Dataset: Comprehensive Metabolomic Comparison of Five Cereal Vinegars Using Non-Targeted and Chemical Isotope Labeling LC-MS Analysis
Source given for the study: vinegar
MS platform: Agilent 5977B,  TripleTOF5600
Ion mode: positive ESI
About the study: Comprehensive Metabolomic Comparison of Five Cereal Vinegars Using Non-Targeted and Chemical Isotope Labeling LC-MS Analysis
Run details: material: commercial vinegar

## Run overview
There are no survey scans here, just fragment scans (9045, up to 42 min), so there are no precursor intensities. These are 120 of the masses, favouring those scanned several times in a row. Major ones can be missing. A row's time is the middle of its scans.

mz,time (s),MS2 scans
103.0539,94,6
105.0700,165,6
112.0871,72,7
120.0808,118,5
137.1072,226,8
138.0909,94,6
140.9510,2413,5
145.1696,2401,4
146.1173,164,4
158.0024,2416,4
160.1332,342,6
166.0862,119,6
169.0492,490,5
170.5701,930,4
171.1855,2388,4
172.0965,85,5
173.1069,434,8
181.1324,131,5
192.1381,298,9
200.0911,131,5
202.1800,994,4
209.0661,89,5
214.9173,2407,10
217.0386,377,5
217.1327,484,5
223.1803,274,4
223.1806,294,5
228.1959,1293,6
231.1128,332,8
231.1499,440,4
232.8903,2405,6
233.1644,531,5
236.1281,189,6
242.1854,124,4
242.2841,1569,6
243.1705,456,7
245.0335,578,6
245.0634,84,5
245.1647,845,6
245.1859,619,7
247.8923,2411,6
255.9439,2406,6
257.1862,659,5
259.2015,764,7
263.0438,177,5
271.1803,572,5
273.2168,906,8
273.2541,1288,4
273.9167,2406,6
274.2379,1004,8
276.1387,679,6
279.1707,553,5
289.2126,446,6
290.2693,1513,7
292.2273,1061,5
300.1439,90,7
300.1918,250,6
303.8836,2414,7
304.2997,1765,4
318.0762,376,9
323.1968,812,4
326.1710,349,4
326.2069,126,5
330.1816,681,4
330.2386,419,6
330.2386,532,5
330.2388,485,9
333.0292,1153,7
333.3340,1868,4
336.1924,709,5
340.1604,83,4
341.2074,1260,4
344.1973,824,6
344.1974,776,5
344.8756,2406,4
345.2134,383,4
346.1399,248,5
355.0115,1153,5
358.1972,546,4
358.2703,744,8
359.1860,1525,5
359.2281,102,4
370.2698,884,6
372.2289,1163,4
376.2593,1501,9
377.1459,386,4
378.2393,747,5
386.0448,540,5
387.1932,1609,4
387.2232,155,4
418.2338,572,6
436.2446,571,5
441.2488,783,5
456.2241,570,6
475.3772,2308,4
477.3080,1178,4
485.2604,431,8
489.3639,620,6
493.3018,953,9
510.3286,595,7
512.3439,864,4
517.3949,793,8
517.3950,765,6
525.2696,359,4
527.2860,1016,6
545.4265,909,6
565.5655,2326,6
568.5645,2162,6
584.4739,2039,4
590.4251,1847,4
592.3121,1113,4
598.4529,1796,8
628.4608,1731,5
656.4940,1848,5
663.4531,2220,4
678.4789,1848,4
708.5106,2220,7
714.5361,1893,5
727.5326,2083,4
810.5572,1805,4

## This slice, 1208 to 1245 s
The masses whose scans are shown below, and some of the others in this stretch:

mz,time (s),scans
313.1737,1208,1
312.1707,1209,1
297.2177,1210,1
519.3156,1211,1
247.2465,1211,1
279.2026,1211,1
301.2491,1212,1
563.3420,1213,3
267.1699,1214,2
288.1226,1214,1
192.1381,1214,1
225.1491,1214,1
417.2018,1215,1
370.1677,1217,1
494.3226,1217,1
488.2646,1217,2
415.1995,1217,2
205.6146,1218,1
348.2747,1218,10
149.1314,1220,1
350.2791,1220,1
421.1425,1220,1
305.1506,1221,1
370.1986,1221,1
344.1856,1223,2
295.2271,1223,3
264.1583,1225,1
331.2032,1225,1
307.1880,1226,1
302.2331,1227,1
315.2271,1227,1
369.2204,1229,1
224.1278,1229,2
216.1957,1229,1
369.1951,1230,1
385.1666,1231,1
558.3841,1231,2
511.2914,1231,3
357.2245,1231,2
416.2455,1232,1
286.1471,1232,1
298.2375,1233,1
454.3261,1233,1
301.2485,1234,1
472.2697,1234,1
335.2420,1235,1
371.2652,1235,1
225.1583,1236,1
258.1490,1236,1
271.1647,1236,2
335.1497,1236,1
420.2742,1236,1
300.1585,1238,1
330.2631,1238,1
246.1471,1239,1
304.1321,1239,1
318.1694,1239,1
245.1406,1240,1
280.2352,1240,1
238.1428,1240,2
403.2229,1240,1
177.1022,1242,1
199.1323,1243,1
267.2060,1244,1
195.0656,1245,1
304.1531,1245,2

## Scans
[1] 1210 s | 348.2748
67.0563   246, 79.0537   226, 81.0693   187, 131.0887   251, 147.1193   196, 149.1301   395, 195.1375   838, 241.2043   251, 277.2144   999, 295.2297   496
Ion formula C18H38NO5+; adduct and structure open. Much of the strong signal is not assigned to this ion.

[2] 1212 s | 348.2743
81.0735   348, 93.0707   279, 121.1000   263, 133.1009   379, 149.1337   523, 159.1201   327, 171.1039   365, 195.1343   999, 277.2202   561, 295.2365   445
Tentative composition C18H38NO5+.

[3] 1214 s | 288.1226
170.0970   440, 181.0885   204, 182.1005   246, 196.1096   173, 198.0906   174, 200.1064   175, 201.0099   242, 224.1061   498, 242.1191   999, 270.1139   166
C16H18NO4+; most likely C16H17NO4 as [M+H]+. No structure assigned. (p = 0.93).
Possible structures for C16H17NO4 [M+H]+ (probability): Cc1ccc(-c2ccc(CCC(=O)O)n2CC(=O)O)cc1 0.20; something else 0.80
Assigned peaks: 270.1139 C16H16NO3+ loss of H2O; 242.1191 C15H16NO2+ loss of CH2O2; 224.1061 C15H14NO+ loss of CH2O2 + H2O; 200.1064 C13H14NO+ loss of C3H4O3; 198.0906 C13H12NO+ loss of C3H6O3; 181.0885 C13H11N+•; 170.0970 C12H12N+

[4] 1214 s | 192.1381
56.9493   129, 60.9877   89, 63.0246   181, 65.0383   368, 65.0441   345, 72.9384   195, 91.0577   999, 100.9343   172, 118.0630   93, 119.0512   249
Ion formula C12H18NO+; adduct and structure open. Much of the strong signal is not assigned to this ion.

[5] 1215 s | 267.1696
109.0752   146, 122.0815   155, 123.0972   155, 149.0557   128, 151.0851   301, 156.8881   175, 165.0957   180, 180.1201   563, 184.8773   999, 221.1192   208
Fragments with one fitting formula: 122.0815 C4H12NO3+.

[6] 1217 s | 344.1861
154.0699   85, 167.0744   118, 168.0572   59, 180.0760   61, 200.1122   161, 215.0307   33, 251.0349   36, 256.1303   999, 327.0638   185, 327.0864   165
Tentative composition C20H26NO4+. Much of the strong signal is not assigned to this ion.

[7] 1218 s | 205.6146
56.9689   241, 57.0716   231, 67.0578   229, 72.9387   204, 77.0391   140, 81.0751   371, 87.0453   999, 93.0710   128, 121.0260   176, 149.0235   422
Not annotated.

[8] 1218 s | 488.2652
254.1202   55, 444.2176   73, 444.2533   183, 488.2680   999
Tentative composition C28H34N5O3+. (p = 0.60).
Assigned peaks: 488.2680 precursor; 444.2533 C27H32N4O2+•; 444.2176 C26H28N4O3+•

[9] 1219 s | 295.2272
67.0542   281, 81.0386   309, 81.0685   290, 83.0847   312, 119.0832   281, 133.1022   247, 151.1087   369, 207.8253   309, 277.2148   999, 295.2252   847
Ion formula C18H31O3+; adduct and structure open.

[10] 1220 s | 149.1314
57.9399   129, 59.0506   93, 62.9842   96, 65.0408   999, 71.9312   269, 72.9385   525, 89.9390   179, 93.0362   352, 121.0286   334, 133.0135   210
Tentative composition C11H17+. The call may need more than this one scan. Much of the strong signal is not assigned to this ion.

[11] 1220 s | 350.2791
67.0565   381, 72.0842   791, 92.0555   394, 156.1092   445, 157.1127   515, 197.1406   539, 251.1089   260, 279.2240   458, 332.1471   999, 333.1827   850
No confident match or formula.

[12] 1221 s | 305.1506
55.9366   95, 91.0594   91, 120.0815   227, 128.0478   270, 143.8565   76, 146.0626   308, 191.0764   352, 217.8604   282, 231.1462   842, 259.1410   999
C16H21N2O4+; most likely C16H20N2O4 as [M+H]+. No structure assigned.

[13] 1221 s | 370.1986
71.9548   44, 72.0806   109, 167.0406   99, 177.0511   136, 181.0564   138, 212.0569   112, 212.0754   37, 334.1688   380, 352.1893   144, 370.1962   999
Precursor loses H2O to 352.1893. Fragments with one fitting formula: 72.0806 C4H10N+.

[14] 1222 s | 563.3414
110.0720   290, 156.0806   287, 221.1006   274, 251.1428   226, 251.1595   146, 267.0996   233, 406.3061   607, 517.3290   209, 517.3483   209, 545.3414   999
Fragments with one fitting formula: 156.0806 C11H10N+.

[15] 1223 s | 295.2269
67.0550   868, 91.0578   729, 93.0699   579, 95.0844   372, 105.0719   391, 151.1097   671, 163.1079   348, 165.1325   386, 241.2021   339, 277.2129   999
Ion formula C18H31O3+; adduct and structure open. Much of the strong signal is not assigned to this ion.

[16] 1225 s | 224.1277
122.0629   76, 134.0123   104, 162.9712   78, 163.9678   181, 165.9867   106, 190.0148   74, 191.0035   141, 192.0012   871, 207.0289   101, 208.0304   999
Tentative composition C12H18NO3+. A better scan would help confirm this. Much of the strong signal is not assigned to this ion.

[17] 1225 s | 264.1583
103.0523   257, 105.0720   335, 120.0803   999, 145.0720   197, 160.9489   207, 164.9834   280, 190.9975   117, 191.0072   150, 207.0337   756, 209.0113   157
Tentative composition C15H22NO3+. Much of the strong signal is not assigned to this ion.

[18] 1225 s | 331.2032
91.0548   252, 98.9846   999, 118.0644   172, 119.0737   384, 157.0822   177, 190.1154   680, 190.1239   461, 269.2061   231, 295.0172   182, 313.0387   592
Fragments with one fitting formula: 91.0548 C7H7+.

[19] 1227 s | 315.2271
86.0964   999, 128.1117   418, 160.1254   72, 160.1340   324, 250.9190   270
C16H31N2O4+; most likely C16H30N2O4 as [M+H]+. No structure assigned. (p = 0.79).
Possible structures for C16H30N2O4 [M+H]+ (probability): CCOC(=O)C(CC(C)C)NC(=O)C(CC(C)C)NC(C)=O (in silico) 0.11; 2-[[(2S)-2-acetamido-4-methylpentanoyl]amino]octanoic acid, CCCCCCC(NC(=O)C(CC(C)C)NC(C)=O)C(=O)O 0.11; something else 0.78
Assigned peaks: 160.1340 C8H18NO2+; 86.0964 C5H12N+

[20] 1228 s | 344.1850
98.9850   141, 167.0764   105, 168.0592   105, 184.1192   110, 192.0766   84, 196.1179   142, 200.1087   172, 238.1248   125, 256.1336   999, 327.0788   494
Tentative composition C20H26NO4+.

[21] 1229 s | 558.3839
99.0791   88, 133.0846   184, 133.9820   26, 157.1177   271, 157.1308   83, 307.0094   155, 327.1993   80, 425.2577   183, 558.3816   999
Tentative composition C26H56NO11+. A better scan would help confirm this.

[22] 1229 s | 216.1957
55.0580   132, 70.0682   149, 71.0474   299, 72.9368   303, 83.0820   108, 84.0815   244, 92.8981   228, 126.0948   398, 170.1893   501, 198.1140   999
Ion formula C12H26NO2+; adduct and structure open. Much of the strong signal is not assigned to this ion.

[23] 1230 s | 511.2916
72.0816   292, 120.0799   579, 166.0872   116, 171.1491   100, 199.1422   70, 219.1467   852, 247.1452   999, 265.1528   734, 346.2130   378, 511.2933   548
Likely Bilaid A, CC(C)C(NC(=O)C(N)Cc1ccccc1)C(=O)NC(C(=O)NC(Cc1ccccc1)C(=O)O)C(C)C or a close isomer (C28H38N4O5, [M+H]+). (p = 0.71).
Assigned peaks: 511.2933 precursor; 346.2130 C19H28N3O3+; 265.1528 C9H21N4O5+; 247.1452 C14H19N2O2+; 171.1491 C9H19N2O+; 166.0872 C9H12NO2+; 120.0799 C8H10N+; 72.0816 C4H10N+

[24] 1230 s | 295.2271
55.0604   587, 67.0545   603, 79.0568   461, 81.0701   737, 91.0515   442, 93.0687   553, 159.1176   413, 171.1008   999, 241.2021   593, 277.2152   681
Ion formula C18H31O3+; adduct and structure open.

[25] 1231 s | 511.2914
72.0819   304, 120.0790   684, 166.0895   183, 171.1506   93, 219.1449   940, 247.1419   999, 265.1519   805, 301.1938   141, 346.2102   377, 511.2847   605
Fragments with one fitting formula: 171.1506 C9H19N2O+, 72.0819 C4H10N+.

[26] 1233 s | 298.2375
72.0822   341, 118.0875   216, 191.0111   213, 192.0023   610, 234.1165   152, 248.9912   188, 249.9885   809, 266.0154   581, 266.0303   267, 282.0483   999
C17H32NO3+; most likely C17H31NO3 as [M+H]+. No structure assigned. Much of the strong signal is not assigned to this ion.

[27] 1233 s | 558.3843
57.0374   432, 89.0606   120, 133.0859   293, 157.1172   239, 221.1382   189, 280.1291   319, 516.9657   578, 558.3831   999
Tentative composition C26H56NO11+.

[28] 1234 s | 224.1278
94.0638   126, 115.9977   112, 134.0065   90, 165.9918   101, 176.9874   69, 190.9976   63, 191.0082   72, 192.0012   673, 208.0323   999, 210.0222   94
Tentative composition C12H18NO3+. A better scan would help confirm this. Much of the strong signal is not assigned to this ion.

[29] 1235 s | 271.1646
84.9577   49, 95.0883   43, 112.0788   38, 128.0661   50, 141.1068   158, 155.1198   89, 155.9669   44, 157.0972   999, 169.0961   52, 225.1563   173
Tentative formulas, best first: C13H23N2O4+ 0.23.

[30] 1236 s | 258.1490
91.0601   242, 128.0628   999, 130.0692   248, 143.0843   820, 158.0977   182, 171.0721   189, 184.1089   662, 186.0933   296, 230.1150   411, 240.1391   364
C16H20NO2+; most likely C16H19NO2 as [M+H]+. No structure assigned.

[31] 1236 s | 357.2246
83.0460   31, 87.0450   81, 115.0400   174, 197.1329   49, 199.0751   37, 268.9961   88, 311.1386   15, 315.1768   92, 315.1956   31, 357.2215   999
Precursor loses C3H6 to 315.1768. Fragments with one fitting formula: 115.0400 C5H7O3+, 87.0450 C4H7O2+.

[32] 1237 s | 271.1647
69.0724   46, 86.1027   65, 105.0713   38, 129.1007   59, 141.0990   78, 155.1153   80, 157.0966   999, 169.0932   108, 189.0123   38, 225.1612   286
Tentative formulas, best first: C13H23N2O4+ 0.62. Top candidate: [M+H]+ of C13H22N2O4. Under C13H23N2O4+: fragments: 225.1612 C12H21N2O2+, 157.0966 C7H13N2O2+. Precursor loses CH2O2 to 225.1612.

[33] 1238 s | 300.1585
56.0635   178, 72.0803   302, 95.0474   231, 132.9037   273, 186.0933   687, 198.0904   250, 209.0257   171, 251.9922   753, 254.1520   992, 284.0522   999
Tentative composition C18H22NO3+. Much of the strong signal is not assigned to this ion.

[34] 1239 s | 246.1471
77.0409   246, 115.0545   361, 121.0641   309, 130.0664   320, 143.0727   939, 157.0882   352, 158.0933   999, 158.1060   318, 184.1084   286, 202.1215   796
Fragments with one fitting formula: 115.0545 C9H7+.

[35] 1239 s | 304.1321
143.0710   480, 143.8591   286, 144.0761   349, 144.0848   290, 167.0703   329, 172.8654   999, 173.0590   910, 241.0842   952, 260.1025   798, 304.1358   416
Fragments with one fitting formula: 144.0761 C5H10N3O2+, 143.0710 C7H11O3+.

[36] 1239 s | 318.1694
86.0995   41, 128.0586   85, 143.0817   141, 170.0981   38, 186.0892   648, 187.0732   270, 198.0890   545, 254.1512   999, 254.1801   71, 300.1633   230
Tentative composition C18H24NO4+. Another ion of the same compound would help confirm this. (p = 0.65).
Assigned peaks: 254.1512 C14H22O4+•; 198.0890 C10H14O4+•

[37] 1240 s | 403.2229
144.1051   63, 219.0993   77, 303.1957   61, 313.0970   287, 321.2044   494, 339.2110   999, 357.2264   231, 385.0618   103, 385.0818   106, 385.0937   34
Tentative formulas, best first: C20H36O6P+ 0.18.

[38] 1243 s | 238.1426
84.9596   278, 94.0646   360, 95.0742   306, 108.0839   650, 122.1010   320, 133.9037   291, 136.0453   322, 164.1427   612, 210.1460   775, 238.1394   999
Precursor loses C2H2O3 to 164.1427.

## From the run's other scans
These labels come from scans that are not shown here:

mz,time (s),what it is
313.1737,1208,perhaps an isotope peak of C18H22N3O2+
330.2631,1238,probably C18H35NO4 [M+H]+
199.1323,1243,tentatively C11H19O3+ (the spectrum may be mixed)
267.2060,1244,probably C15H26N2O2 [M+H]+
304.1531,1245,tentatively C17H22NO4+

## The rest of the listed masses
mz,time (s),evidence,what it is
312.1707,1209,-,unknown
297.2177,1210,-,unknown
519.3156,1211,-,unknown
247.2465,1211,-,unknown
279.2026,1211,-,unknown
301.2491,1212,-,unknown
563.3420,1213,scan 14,unknown
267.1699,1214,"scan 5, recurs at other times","unknown (perhaps background, or a peak's tail)"
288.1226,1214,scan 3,probably C16H17NO4 [M+H]+
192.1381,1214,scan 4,probably C12H18NO+ (the spectrum may be mixed)
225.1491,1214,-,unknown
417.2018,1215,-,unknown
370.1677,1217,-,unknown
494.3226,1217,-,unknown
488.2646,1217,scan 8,tentatively C28H34N5O3+
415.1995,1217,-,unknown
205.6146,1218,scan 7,unknown
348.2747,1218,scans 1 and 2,probably C18H38NO5+ (the spectrum may be mixed)
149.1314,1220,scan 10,tentatively C11H17+ (the spectrum may be mixed)
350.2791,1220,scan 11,unknown
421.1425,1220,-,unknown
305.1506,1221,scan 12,probably C16H20N2O4 [M+H]+
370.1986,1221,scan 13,unknown
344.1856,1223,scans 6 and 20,tentatively C20H26NO4+ (the spectrum may be mixed)
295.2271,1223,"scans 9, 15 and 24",probably C18H31O3+
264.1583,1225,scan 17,tentatively C15H22NO3+ (the spectrum may be mixed)
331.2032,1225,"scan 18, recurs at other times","unknown (perhaps background, or a peak's tail)"
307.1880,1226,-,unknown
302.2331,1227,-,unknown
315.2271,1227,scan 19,probably C16H30N2O4 [M+H]+
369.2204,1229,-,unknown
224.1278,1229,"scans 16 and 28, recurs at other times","tentatively C12H18NO3+ (the spectrum may be mixed) (perhaps background, or a peak's tail)"
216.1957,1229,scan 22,probably C12H26NO2+ (the spectrum may be mixed)
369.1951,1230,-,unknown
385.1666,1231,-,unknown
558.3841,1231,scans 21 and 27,tentatively C26H56NO11+
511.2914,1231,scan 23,"likely Bilaid A or an isomer, C28H38N4O5 [M+H]+"
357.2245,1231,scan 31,unknown
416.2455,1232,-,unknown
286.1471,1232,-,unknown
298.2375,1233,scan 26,probably C17H31NO3 [M+H]+ (the spectrum may be mixed)
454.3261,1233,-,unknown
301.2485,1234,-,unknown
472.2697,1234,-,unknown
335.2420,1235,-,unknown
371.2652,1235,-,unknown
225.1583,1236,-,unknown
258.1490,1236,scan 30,probably C16H19NO2 [M+H]+
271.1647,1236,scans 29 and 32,unknown
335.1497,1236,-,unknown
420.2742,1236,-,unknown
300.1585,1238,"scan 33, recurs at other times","tentatively C18H22NO3+ (the spectrum may be mixed) (perhaps background, or a peak's tail)"
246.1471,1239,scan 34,unknown
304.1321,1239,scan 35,unknown
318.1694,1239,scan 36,tentatively C18H24NO4+
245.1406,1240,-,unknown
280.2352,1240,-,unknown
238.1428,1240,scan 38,unknown
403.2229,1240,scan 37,unknown
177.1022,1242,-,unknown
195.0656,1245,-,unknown